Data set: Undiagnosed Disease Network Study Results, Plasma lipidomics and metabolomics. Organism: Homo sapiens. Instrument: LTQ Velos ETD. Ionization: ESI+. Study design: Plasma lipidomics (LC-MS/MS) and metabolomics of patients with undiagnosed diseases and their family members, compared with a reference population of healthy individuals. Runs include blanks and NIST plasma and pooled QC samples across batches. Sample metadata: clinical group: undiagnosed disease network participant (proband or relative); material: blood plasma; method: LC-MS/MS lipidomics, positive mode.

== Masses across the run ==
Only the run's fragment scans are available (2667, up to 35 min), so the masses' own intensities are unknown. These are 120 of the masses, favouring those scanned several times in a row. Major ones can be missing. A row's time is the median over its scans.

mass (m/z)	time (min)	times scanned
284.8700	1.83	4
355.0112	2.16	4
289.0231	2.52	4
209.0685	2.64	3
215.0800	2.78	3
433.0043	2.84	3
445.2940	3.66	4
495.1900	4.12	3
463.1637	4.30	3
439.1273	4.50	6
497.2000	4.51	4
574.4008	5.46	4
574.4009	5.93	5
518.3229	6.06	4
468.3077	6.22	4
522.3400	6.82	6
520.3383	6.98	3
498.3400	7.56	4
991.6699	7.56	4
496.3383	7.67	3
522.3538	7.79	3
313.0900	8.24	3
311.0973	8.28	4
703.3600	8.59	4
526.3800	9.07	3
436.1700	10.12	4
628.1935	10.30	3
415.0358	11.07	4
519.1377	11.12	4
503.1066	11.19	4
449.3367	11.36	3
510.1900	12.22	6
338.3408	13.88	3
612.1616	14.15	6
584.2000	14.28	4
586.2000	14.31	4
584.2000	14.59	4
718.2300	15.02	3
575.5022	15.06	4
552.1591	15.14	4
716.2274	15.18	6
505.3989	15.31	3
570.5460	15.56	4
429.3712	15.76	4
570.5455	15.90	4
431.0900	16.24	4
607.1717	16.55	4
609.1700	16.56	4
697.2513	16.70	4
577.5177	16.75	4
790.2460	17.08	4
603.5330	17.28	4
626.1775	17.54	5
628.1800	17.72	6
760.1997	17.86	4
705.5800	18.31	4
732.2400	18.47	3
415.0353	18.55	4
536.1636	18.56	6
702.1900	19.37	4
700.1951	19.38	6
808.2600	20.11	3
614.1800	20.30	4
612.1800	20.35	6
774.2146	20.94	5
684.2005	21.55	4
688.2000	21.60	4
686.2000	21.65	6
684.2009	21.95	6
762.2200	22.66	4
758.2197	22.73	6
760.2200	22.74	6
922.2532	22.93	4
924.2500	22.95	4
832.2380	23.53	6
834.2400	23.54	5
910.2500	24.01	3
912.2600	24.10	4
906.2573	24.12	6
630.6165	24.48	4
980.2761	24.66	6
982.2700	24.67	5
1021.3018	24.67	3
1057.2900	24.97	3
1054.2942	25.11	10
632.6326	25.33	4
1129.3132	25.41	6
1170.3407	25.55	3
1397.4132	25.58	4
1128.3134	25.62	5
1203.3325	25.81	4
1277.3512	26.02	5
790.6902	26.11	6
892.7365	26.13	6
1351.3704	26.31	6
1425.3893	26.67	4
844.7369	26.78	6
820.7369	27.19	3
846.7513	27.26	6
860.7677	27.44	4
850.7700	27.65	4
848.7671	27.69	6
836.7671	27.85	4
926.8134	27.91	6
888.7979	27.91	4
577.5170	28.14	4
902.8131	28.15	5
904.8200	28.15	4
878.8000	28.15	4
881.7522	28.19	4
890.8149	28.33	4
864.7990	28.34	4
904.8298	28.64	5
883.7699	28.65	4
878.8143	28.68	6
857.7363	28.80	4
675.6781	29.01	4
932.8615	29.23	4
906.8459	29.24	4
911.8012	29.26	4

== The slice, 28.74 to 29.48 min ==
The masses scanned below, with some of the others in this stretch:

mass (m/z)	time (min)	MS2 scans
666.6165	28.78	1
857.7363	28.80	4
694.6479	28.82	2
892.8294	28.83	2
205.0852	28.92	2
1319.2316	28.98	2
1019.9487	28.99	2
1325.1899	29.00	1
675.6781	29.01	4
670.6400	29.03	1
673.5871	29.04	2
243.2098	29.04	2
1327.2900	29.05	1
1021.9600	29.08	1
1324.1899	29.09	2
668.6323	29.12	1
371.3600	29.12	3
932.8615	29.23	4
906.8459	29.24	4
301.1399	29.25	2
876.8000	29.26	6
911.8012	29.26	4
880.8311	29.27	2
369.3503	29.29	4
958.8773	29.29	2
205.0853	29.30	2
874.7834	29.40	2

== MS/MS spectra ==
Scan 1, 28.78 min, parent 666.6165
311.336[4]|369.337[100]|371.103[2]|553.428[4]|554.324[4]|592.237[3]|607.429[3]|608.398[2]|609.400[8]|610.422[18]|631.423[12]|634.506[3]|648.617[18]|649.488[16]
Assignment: Ion formula probably C45H80NO2+.

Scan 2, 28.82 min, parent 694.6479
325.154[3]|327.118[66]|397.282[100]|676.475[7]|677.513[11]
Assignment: Ion formula probably C47H84NO2+. This scan alone may not settle the call. Some main peaks are unassigned, so the spectrum may be mixed.

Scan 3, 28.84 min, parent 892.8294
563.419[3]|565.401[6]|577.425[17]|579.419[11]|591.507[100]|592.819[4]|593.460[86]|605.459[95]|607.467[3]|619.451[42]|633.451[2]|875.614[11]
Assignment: Ion formula probably C56H110NO6+. This scan alone may not settle the call. Some main peaks are unassigned, so the spectrum may be mixed.

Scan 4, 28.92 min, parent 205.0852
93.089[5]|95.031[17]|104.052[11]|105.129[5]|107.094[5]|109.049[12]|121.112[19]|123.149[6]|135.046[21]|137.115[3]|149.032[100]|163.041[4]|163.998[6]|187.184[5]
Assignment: Ion formula C12H13O3+; adduct and structure open. This scan alone may not settle the call. Some main peaks are unassigned, so the spectrum may be mixed.

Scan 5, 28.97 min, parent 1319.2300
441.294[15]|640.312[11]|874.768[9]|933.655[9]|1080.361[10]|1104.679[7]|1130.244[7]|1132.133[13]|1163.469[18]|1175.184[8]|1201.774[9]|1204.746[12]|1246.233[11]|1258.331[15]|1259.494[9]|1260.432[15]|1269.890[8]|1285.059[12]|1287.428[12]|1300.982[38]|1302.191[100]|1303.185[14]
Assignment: Ion formula C90H160NO4+; adduct and structure open. Another ion of the same compound would help confirm this. Some main peaks are unassigned, so the spectrum may be mixed.

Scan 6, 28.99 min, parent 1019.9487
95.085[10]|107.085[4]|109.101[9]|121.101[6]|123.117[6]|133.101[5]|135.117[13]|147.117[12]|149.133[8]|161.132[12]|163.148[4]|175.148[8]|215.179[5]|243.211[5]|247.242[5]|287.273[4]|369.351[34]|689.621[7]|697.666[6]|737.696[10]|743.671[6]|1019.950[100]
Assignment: Likely formula C72H122O2 ([M+H]+, ion C72H123O2+). This scan alone may not settle the call.
Peak assignments: 1019.950: C72H123O2+ precursor; 743.671: C52H87O2+; 737.696: C54H89+; 697.666: C51H85+; 689.621: C48H81O2+; 369.351: C27H45+; 287.273: C21H35+; 247.242: C18H31+; 243.211: C18H27+; 215.179: C16H23+; 175.148: C13H19+; 163.148: C12H19+; 161.132: C12H17+; 149.133: C11H17+; 147.117: C11H15+; 135.117: C10H15+; 133.101: C10H13+; 123.117: C9H15+; 121.101: C9H13+; 109.101: C8H13+; 107.085: C8H11+; 95.085: C7H11+
Chance of each structure for C72H122O2 [M+H]+: CC(C)CCCC(C)C1CCC2C3CC=C4CC(CCCCCCCCC=CCCCCCCCC(=O)OC5CCC6(C)C(=CCC7C6CCC6(C)C(C(C)CCCC(C)C)CCC76)C5)CCC4(C)C3CCC12C, p=0.25; none of these, p=0.75

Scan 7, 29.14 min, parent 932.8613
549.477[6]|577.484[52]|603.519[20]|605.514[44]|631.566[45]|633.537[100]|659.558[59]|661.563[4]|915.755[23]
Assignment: Ion formula C59H114NO6+; adduct and structure open.

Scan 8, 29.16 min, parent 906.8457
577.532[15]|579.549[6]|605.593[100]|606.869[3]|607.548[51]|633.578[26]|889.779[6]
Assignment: Ion formula probably C57H112NO6+.

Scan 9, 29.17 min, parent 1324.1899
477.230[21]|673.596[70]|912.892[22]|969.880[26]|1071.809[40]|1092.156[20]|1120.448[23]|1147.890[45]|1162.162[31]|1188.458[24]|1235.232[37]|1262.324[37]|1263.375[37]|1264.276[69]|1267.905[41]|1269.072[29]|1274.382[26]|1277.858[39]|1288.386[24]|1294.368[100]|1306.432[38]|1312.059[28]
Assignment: Ion formula C90H156NaO4+; adduct and structure open. Another ion of the same compound would help confirm this.

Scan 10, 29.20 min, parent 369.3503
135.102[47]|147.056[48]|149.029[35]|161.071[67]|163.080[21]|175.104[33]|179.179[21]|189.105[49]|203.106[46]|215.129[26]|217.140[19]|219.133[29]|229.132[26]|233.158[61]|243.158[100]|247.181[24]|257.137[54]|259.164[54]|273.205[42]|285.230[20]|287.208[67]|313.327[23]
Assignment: Ion formula probably C27H45+. This scan alone may not settle the call. Some main peaks are unassigned, so the spectrum may be mixed.

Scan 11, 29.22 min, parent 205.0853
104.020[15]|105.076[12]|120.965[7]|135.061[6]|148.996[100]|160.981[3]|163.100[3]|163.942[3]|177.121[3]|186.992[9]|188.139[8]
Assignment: Ion formula probably C12H13O3+. This scan alone may not settle the call. Some main peaks are unassigned, so the spectrum may be mixed.

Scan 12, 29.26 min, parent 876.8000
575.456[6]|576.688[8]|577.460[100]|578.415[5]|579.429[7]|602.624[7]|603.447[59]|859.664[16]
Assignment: Ion formula probably C55H106NO6+. This scan alone may not settle the call. Some main peaks are unassigned, so the spectrum may be mixed.

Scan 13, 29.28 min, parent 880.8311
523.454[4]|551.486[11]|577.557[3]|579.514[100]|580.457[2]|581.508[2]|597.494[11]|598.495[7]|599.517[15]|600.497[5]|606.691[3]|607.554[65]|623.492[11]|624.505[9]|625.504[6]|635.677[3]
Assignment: Ion formula C55H110NO6+; adduct and structure open.

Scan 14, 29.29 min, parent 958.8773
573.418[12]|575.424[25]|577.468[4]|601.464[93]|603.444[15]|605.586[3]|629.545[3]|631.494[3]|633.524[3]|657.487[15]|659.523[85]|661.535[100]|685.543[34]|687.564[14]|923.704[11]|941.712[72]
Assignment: Ion formula probably C61H116NO6+. Some main peaks are unassigned, so the spectrum may be mixed.

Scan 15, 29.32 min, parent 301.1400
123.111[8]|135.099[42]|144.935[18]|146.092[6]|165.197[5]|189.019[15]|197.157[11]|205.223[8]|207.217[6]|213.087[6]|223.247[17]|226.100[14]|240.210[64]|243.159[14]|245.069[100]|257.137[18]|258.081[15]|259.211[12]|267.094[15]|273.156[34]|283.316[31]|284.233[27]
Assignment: Ion formula probably C16H22NaO4+. This scan alone may not settle the call.

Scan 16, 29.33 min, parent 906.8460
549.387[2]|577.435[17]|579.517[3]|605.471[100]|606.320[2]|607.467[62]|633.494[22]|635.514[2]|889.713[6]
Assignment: Ion formula probably C57H112NO6+. Some main peaks are unassigned, so the spectrum may be mixed.

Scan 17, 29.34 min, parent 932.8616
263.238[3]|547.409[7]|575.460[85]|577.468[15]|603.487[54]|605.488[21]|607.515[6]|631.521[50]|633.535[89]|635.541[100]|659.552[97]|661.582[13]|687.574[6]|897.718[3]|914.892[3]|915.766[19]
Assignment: Ion formula C59H114NO6+; adduct and structure open. This scan alone may not settle the call. Some main peaks are unassigned, so the spectrum may be mixed.

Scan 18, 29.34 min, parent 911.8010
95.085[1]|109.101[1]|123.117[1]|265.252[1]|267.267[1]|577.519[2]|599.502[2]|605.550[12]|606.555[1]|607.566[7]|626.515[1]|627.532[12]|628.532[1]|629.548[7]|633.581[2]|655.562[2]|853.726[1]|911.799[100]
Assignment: Likely formula C57H108O6 ([M+Na]+, ion C57H108NaO6+).
Peak assignments: 911.799: C57H108NaO6+ precursor; 853.726: C53H98NaO6+ loss of C4H10; 655.562: C41H76NaO4+; 627.532: C39H72NaO4+; 605.550: C39H73O4+; 599.502: C37H68NaO4+; 267.267: C18H35O+; 265.252: C18H33O+; 123.117: C9H15+; 109.101: C8H13+; 95.085: C7H11+

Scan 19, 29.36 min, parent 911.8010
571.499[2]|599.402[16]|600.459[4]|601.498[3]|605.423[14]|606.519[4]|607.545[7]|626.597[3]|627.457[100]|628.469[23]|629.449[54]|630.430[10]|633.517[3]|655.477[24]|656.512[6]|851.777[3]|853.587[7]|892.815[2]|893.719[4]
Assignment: Ion formula C57H108NaO6+; adduct and structure open. This scan alone may not settle the call.

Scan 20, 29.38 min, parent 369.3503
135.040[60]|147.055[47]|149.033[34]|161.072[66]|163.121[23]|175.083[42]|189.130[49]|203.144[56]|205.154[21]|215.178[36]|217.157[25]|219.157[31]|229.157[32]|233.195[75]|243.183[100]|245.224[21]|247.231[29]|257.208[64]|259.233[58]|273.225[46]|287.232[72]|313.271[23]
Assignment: Ion formula C27H45+; adduct and structure open. This scan alone may not settle the call. Some main peaks are unassigned, so the spectrum may be mixed.

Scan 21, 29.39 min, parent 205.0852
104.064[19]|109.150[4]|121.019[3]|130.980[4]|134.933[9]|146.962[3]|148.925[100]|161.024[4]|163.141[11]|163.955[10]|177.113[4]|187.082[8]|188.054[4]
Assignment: Ion formula probably C12H13O3+. This scan alone may not settle the call. Some main peaks are unassigned, so the spectrum may be mixed.

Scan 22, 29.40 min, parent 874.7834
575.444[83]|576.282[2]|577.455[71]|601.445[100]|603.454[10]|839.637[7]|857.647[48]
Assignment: Ion formula C55H104NO6+; adduct and structure open. This scan alone may not settle the call. Some main peaks are unassigned, so the spectrum may be mixed.

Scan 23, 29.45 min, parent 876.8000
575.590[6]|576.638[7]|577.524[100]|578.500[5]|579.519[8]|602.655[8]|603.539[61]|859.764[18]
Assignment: Ion formula C55H106NO6+; adduct and structure open. This scan alone may not settle the call.

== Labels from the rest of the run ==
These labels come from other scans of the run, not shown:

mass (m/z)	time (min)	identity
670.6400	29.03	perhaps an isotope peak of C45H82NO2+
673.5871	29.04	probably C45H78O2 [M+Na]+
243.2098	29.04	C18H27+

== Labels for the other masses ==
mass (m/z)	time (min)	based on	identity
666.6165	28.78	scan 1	tentatively C45H80NO2+
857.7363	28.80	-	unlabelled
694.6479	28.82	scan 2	tentatively C47H84NO2+ (the spectrum may be mixed)
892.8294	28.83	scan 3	tentatively C56H110NO6+ (the spectrum may be mixed)
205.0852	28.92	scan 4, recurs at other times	probably C12H13O3+ (the spectrum may be mixed) (perhaps background, or a peak's tail)
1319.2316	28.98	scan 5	probably C90H160NO4+ (the spectrum may be mixed)
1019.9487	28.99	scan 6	probably C72H122O2 [M+H]+
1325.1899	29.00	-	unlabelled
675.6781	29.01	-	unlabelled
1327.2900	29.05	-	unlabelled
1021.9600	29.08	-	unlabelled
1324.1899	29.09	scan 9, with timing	probably [2M+Na]+ of the molecule that gives 673.5871 (C45H78O2)
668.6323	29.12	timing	probably [M+NH4]+ of the molecule that gives 673.5871 (C45H78O2)
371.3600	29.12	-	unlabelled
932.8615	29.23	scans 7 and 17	probably C59H114NO6+
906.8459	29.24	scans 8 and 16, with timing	probably [M+NH4]+ of the molecule that gives 911.8012 (C57H108O6)
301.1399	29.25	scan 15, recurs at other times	tentatively C16H22NaO4+ (perhaps background, or a peak's tail)
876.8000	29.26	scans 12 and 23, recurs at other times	tentatively C55H106NO6+ (the spectrum may be mixed) (perhaps background, or a peak's tail)
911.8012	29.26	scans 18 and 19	probably C57H108O6 [M+Na]+
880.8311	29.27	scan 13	probably C55H110NO6+
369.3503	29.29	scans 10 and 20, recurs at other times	tentatively C27H45+ (the spectrum may be mixed) (perhaps background, or a peak's tail)
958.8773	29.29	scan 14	tentatively C61H116NO6+ (the spectrum may be mixed)
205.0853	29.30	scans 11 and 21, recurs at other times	tentatively C12H13O3+ (the spectrum may be mixed) (perhaps background, or a peak's tail)
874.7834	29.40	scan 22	probably C55H104NO6+ (the spectrum may be mixed)

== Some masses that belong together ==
- At 29.04 min, 3 masses probably come from one molecule, C45H78O2: 673.5871 [M+Na]+, 668.6323 [M+NH4]+ and 1324.1899 [2M+Na]+.
- At 29.26 min, 2 masses probably come from one molecule, C57H108O6: 911.8012 [M+Na]+ and 906.8459 [M+NH4]+.